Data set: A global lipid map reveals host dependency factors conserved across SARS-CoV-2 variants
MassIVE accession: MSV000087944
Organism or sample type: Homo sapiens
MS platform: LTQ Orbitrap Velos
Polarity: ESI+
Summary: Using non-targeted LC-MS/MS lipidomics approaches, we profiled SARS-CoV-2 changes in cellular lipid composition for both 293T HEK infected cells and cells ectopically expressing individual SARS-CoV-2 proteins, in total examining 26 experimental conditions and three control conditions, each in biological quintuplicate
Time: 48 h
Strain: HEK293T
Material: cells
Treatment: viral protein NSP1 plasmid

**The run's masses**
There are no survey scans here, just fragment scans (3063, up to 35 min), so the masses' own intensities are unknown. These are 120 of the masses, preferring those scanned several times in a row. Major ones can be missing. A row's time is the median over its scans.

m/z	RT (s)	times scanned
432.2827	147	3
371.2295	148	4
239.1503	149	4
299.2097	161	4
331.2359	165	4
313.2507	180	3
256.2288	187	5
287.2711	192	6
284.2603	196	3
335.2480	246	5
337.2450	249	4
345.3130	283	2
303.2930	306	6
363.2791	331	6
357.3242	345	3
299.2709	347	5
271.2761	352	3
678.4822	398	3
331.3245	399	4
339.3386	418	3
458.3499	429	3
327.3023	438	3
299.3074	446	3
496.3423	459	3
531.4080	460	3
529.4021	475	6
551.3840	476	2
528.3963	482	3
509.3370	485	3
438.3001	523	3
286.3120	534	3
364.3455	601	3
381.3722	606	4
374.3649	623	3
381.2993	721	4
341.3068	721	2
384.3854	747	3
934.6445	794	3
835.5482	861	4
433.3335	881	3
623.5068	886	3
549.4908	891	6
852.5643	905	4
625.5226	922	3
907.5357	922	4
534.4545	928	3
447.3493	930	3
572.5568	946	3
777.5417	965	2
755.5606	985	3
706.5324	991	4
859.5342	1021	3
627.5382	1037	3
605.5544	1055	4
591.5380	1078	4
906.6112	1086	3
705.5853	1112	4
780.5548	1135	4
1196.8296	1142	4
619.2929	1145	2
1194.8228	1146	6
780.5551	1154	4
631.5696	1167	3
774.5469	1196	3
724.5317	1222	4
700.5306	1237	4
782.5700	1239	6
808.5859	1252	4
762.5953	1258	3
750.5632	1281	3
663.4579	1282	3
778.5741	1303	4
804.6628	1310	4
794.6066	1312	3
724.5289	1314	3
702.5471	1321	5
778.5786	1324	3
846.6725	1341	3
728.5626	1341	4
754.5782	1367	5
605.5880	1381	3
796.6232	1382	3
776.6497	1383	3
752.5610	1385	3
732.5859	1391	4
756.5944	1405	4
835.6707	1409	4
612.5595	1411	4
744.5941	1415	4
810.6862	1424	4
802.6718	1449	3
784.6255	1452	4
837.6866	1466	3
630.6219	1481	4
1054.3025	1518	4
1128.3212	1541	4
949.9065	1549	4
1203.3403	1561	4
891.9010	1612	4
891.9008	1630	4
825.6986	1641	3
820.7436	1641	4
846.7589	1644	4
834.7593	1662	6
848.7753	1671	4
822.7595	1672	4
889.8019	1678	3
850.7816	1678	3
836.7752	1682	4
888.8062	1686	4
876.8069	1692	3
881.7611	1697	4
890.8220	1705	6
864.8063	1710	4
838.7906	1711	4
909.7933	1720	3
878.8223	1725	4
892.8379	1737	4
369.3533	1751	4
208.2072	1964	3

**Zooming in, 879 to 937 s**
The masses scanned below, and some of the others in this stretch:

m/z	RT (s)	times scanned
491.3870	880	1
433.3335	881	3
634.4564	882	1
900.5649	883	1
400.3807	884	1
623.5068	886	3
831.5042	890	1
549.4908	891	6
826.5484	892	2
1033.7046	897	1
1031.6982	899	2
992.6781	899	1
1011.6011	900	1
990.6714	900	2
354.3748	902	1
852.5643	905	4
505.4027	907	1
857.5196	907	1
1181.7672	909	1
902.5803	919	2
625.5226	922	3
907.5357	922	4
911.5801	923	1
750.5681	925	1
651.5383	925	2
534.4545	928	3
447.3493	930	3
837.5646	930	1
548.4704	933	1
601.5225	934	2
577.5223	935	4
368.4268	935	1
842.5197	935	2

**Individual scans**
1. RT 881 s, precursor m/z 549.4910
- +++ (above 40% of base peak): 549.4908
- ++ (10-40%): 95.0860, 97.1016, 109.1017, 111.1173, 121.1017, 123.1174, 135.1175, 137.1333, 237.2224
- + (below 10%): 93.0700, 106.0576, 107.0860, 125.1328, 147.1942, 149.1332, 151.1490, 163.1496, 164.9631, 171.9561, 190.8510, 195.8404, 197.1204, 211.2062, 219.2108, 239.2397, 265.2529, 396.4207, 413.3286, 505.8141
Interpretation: Likely formula C35H66O5 ([M+H-H2O]+, ion C35H65O4+). (p = 0.91).
Fragment ions: 93.0700 C7H9+; 95.0860 C7H11+; 97.1016 C7H13+; 107.0860 C8H11+; 109.1017 C8H13+; 111.1173 C8H15+; 121.1017 C9H13+; 123.1174 C9H15+; 125.1328 C9H17+; 135.1175 C10H15+; 137.1333 C10H17+; 149.1332 C11H17+; 151.1490 C11H19+; 163.1496 C12H19+; 211.2062 C14H27O+; 237.2224 C16H29O+; 549.4908 C35H65O4+ precursor

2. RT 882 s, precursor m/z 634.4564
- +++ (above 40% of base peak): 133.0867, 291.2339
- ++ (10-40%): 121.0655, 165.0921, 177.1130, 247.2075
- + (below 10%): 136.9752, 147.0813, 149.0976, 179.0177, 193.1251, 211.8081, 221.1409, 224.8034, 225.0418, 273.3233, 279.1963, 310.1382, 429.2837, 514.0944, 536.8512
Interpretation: [M+NH4]+ of C33H60O10: Nonoxynol-9, CCCCCCCCCc1ccc(OCCOCCOCCOCCOCCOCCOCCOCCOCCO)cc1, or an isomer much like it. (p = 0.97).
Fragment ions: 121.0655 C8H9O+; 133.0867 C6H13O3+; 147.0813 C10H11O+; 149.0976 C10H13O+; 165.0921 C10H13O2+; 177.1130 C8H17O4+; 247.2075 C17H27O+; 279.1963 C17H27O3+; 291.2339 C19H31O2+
Structure candidates for C33H60O10 [M+NH4]+, most likely first: Nonoxynol-9, CCCCCCCCCc1ccc(OCCOCCOCCOCCOCCOCCOCCOCCOCCO)cc1 32%; CCC(C)CC(C)(CC)c1ccc(OCCOCCOCCOCCOCCOCCOCCOCCOCCO)cc1 6%; CCC(C)CCC(CC)c1ccc(OCCOCCOCCOCCOCCOCCOCCOCCOCCO)cc1 5%; CCCCCCC(C)(C)c1ccc(OCCOCCOCCOCCOCCOCCOCCOCCOCCO)cc1 4%; something else 53%

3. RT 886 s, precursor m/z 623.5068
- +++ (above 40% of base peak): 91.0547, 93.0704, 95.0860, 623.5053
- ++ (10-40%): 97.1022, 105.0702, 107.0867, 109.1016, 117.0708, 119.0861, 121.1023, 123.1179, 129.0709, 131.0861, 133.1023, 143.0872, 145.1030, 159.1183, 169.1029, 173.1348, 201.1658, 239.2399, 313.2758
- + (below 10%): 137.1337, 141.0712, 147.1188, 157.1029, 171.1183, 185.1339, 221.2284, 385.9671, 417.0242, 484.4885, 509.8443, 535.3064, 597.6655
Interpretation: Likely formula C41H68O5 ([M+H-H2O]+, ion C41H67O4+). (p = 0.95).
Fragment ions: 91.0547 C7H7+; 93.0704 C7H9+; 95.0860 C7H11+; 97.1022 C7H13+; 105.0702 C8H9+; 107.0867 C8H11+; 109.1016 C8H13+; 117.0708 C9H9+; 119.0861 C9H11+; 121.1023 C9H13+; 123.1179 C9H15+; 129.0709 C10H9+; 131.0861 C10H11+; 133.1023 C10H13+; 137.1337 C10H17+; 141.0712 C11H9+; 143.0872 C11H11+; 145.1030 C11H13+; 157.1029 C12H13+; 159.1183 C12H15+; 169.1029 C13H13+; 171.1183 C13H15+; 185.1339 C14H17+; 201.1658 C15H21+; 221.2284 C16H29+; 313.2758 C19H37O3+; 623.5053 C41H67O4+ precursor

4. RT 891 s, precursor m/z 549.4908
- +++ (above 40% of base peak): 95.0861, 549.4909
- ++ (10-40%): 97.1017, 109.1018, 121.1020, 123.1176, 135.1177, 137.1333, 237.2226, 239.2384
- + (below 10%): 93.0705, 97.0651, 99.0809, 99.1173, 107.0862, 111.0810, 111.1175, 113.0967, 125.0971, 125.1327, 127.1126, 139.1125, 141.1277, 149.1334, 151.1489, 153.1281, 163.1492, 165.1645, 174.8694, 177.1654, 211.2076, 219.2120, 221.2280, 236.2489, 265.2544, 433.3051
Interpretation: Likely formula C35H66O5 ([M+H-H2O]+, ion C35H65O4+). (p = 0.92). Likely class: Glycerolipids.
Fragment ions: 93.0705 C7H9+; 95.0861 C7H11+; 97.1017 C7H13+; 99.0809 C6H11O+; 107.0862 C8H11+; 109.1018 C8H13+; 111.0810 C7H11O+; 111.1175 C8H15+; 121.1020 C9H13+; 123.1176 C9H15+; 125.0971 C8H13O+; 125.1327 C9H17+; 127.1126 C8H15O+; 135.1177 C10H15+; 137.1333 C10H17+; 139.1125 C9H15O+; 149.1334 C11H17+; 151.1489 C11H19+; 153.1281 C10H17O+; 163.1492 C12H19+; 165.1645 C12H21+; 211.2076 C14H27O+; 219.2120 C16H27+; 221.2280 C16H29+; 237.2226 C16H29O+; 239.2384 C16H31O+; 265.2544 C18H33O+; 549.4909 C35H65O4+ precursor

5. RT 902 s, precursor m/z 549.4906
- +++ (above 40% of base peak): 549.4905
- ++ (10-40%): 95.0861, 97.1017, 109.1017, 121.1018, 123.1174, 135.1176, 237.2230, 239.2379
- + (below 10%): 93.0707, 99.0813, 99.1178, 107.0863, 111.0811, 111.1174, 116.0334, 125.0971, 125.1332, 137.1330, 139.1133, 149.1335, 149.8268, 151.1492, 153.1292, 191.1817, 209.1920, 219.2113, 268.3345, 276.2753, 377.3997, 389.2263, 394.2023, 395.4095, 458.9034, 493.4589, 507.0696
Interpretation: Ion formula C35H65O4+; adduct and structure open. (p = 0.99).
Fragment ions: 93.0707 C7H9+; 95.0861 C7H11+; 97.1017 C7H13+; 99.0813 C6H11O+; 99.1178 C7H15+; 107.0863 C8H11+; 109.1017 C8H13+; 111.0811 C7H11O+; 111.1174 C8H15+; 121.1018 C9H13+; 123.1174 C9H15+; 125.0971 C8H13O+; 125.1332 C9H17+; 135.1176 C10H15+; 137.1330 C10H17+; 139.1133 C9H15O+; 149.1335 C11H17+; 151.1492 C11H19+; 153.1292 C10H17O+; 209.1920 C14H25O+; 219.2113 C16H27+; 237.2230 C16H29O+; 239.2379 C16H31O+; 549.4905 C35H65O4+ precursor

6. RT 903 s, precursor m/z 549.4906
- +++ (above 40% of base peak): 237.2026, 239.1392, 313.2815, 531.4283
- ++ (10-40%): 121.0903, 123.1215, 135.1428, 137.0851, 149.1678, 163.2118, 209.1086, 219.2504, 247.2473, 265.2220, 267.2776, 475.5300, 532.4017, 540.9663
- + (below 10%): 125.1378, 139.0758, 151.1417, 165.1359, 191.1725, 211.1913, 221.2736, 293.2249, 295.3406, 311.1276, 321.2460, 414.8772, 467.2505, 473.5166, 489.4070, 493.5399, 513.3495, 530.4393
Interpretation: Ion formula C35H65O4+; adduct and structure open. A better scan would help confirm this. Much of the strong signal is not assigned to this ion.

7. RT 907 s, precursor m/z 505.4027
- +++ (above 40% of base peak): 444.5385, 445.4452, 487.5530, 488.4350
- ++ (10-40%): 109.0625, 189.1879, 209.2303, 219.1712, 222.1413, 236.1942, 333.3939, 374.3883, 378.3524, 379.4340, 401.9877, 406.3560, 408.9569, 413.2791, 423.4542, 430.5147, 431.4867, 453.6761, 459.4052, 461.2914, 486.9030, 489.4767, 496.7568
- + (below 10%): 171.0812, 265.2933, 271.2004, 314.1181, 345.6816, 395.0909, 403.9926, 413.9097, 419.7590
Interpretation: Ion formula probably C30H53N2O4+. A better scan would help confirm this. Much of the strong signal is not assigned to this ion.

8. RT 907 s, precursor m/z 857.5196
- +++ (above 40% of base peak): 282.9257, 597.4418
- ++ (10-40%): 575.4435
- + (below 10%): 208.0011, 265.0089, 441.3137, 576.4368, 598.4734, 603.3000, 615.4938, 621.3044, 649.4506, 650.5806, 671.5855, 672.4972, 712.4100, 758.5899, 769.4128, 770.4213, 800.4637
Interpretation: Ion formula probably C43H79NaO13P+. A better scan would help confirm this. Much of the strong signal is not assigned to this ion.

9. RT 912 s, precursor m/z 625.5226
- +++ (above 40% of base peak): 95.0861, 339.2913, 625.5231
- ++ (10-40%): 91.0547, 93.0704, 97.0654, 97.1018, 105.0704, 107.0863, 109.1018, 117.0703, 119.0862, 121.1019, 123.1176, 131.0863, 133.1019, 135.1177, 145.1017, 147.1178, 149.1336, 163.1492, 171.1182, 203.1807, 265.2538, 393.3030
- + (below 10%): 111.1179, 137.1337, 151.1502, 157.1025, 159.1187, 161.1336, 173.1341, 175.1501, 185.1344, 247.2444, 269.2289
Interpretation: Ion formula probably C41H69O4+.
Fragment ions: 91.0547 C7H7+; 93.0704 C7H9+; 95.0861 C7H11+; 97.0654 C6H9O+; 97.1018 C7H13+; 105.0704 C8H9+; 107.0863 C8H11+; 109.1018 C8H13+; 111.1179 C8H15+; 117.0703 C9H9+; 119.0862 C9H11+; 121.1019 C9H13+; 123.1176 C9H15+; 131.0863 C10H11+; 133.1019 C10H13+; 135.1177 C10H15+; 137.1337 C10H17+; 145.1017 C11H13+; 147.1178 C11H15+; 149.1336 C11H17+; 157.1025 C12H13+; 159.1187 C12H15+; 161.1336 C12H17+; 163.1492 C12H19+; 171.1182 C13H15+; 173.1341 C13H17+; 175.1501 C13H19+; 185.1344 C14H17+; 203.1807 C15H23+; 247.2444 C18H31+; 265.2538 C18H33O+; 269.2289 C20H29+; 339.2913 C21H39O3+; 393.3030 C24H41O4+; 625.5231 C41H69O4+ precursor

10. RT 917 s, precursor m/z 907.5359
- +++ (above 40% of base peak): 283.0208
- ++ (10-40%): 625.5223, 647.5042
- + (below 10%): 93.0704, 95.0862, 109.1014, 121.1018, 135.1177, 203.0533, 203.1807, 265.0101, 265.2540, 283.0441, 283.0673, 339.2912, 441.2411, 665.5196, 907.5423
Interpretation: Likely formula C47H81O13P ([M+Na]+, ion C47H81NaO13P+). (p = 0.98).
Fragment ions: 283.0208 C6H13NaO9P+; 339.2912 C21H39O3+; 907.5423 C47H81NaO13P+ precursor

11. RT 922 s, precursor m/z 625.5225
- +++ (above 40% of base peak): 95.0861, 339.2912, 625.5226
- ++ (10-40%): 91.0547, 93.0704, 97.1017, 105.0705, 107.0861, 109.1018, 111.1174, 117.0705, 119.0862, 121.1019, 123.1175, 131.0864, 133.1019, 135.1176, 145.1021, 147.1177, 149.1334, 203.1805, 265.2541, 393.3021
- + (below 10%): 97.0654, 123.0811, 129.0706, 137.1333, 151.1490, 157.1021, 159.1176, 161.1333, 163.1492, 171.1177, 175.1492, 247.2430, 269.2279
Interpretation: Likely formula C41H70O5 ([M+H-H2O]+, ion C41H69O4+). (p = 0.98).
Fragment ions: 91.0547 C7H7+; 93.0704 C7H9+; 95.0861 C7H11+; 97.0654 C6H9O+; 97.1017 C7H13+; 105.0705 C8H9+; 107.0861 C8H11+; 109.1018 C8H13+; 111.1174 C8H15+; 117.0705 C9H9+; 119.0862 C9H11+; 121.1019 C9H13+; 123.0811 C8H11O+; 123.1175 C9H15+; 129.0706 C10H9+; 131.0864 C10H11+; 133.1019 C10H13+; 135.1176 C10H15+; 137.1333 C10H17+; 145.1021 C11H13+; 147.1177 C11H15+; 149.1334 C11H17+; 151.1490 C11H19+; 157.1021 C12H13+; 159.1176 C12H15+; 161.1333 C12H17+; 163.1492 C12H19+; 171.1177 C13H15+; 175.1492 C13H19+; 203.1805 C15H23+; 247.2430 C18H31+; 265.2541 C18H33O+; 269.2279 C20H29+; 339.2912 C21H39O3+; 393.3021 C24H41O4+; 625.5226 C41H69O4+ precursor

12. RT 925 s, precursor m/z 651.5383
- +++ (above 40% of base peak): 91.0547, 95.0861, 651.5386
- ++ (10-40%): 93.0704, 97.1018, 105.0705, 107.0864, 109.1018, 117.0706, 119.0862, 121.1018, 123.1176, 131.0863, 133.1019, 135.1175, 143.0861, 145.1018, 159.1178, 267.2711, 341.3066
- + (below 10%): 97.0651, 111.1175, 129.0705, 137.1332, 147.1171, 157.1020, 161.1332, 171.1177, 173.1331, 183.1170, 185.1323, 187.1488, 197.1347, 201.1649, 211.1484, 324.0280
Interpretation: Likely formula C43H72O5 ([M+H-H2O]+, ion C43H71O4+). (p = 0.95).
Fragment ions: 91.0547 C7H7+; 93.0704 C7H9+; 95.0861 C7H11+; 97.0651 C6H9O+; 97.1018 C7H13+; 105.0705 C8H9+; 107.0864 C8H11+; 109.1018 C8H13+; 111.1175 C8H15+; 117.0706 C9H9+; 119.0862 C9H11+; 121.1018 C9H13+; 123.1176 C9H15+; 129.0705 C10H9+; 131.0863 C10H11+; 133.1019 C10H13+; 135.1175 C10H15+; 137.1332 C10H17+; 143.0861 C11H11+; 145.1018 C11H13+; 147.1171 C11H15+; 157.1020 C12H13+; 159.1178 C12H15+; 161.1332 C12H17+; 171.1177 C13H15+; 173.1331 C13H17+; 183.1170 C14H15+; 187.1488 C14H19+; 201.1649 C15H21+; 211.1484 C16H19+; 341.3066 C21H41O3+; 651.5386 C43H71O4+ precursor

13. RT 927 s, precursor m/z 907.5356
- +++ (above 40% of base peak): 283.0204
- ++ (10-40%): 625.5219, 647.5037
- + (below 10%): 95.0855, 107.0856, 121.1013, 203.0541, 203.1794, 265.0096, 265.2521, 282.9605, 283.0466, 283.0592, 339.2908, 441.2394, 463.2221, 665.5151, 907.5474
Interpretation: Likely formula C47H81O13P ([M+Na]+, ion C47H81NaO13P+). (p = 0.98). Likely class: Glycerophospholipids.
Fragment ions: 283.0204 C6H13NaO9P+; 339.2908 C21H39O3+

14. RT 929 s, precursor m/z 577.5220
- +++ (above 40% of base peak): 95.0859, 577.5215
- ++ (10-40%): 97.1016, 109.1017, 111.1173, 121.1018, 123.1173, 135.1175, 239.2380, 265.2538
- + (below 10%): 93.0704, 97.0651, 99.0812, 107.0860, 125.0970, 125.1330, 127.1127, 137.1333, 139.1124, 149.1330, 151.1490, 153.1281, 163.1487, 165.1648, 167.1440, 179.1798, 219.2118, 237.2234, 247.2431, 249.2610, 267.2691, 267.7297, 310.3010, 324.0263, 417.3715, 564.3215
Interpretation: Ion formula C37H69O4+; adduct and structure open. (p = 1.00).
Fragment ions: 93.0704 C7H9+; 95.0859 C7H11+; 97.1016 C7H13+; 107.0860 C8H11+; 109.1017 C8H13+; 111.1173 C8H15+; 121.1018 C9H13+; 123.1173 C9H15+; 125.1330 C9H17+; 135.1175 C10H15+; 137.1333 C10H17+; 149.1330 C11H17+; 151.1490 C11H19+; 153.1281 C10H17O+; 163.1487 C12H19+; 165.1648 C12H21+; 219.2118 C16H27+; 237.2234 C16H29O+; 239.2380 C16H31O+; 247.2431 C18H31+; 265.2538 C18H33O+; 267.2691 C18H35O+; 577.5215 C37H69O4+ precursor

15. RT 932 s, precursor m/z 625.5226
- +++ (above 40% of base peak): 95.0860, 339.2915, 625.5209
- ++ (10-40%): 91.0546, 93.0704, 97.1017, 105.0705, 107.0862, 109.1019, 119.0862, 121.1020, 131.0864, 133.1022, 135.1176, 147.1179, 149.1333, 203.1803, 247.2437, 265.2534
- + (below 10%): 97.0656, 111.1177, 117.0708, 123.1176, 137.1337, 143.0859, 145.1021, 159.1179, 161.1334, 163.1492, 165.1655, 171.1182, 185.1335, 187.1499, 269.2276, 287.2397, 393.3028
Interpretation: Likely formula C41H70O5 ([M+H-H2O]+, ion C41H69O4+). (p = 0.98).
Fragment ions: 91.0546 C7H7+; 93.0704 C7H9+; 95.0860 C7H11+; 97.0656 C6H9O+; 97.1017 C7H13+; 105.0705 C8H9+; 107.0862 C8H11+; 109.1019 C8H13+; 111.1177 C8H15+; 117.0708 C9H9+; 119.0862 C9H11+; 121.1020 C9H13+; 123.1176 C9H15+; 131.0864 C10H11+; 133.1022 C10H13+; 135.1176 C10H15+; 137.1337 C10H17+; 143.0859 C11H11+; 145.1021 C11H13+; 147.1179 C11H15+; 149.1333 C11H17+; 159.1179 C12H15+; 161.1334 C12H17+; 163.1492 C12H19+; 165.1655 C12H21+; 171.1182 C13H15+; 185.1335 C14H17+; 187.1499 C14H19+; 203.1803 C15H23+; 247.2437 C18H31+; 265.2534 C18H33O+; 269.2276 C20H29+; 339.2915 C21H39O3+; 393.3028 C24H41O4+; 625.5209 C41H69O4+ precursor

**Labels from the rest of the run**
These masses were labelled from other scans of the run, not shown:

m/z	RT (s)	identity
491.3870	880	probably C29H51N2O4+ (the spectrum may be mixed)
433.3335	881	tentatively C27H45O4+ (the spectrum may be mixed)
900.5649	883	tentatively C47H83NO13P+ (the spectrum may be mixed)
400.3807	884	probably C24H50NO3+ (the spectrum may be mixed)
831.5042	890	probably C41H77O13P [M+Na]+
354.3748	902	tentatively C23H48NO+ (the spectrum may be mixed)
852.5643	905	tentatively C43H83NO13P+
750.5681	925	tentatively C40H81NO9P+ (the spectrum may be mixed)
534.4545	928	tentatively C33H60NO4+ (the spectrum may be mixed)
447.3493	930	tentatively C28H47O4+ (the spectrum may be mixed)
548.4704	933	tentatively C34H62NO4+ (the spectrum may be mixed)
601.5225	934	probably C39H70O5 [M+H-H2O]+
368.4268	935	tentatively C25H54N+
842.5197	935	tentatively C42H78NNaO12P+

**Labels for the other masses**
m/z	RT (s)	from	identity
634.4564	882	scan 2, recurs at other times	Nonoxynol-9 or an isomer, C33H60O10 [M+NH4]+, usually a lab contaminant (perhaps background, or a peak's tail)
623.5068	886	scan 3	probably C41H68O5 [M+H-H2O]+
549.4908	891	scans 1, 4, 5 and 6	probably C35H66O5 [M+H-H2O]+
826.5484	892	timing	probably [M+NH4]+ of the molecule that gives 831.5042 (C41H77O13P)
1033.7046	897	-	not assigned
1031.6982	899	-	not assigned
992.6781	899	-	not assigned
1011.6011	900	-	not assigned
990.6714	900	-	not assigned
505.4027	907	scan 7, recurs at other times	tentatively C30H53N2O4+ (the spectrum may be mixed) (perhaps background, or a peak's tail)
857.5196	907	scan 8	tentatively C43H79NaO13P+ (the spectrum may be mixed)
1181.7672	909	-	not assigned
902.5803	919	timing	probably [M+NH4]+ of the molecule that gives 907.5357 (C47H81O13P)
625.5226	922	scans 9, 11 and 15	probably C41H70O5 [M+H-H2O]+
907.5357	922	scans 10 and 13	probably C47H81O13P [M+Na]+
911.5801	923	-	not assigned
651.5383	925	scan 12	probably C43H72O5 [M+H-H2O]+
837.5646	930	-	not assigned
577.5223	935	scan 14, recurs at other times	C37H69O4+ (perhaps background, or a peak's tail)

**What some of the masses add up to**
- At 890 s, 2 masses probably come from one molecule, C41H77O13P: 831.5042 [M+Na]+ and 826.5484 [M+NH4]+.
- At 922 s, 2 masses probably come from one molecule, C47H81O13P: 907.5357 [M+Na]+ and 902.5803 [M+NH4]+.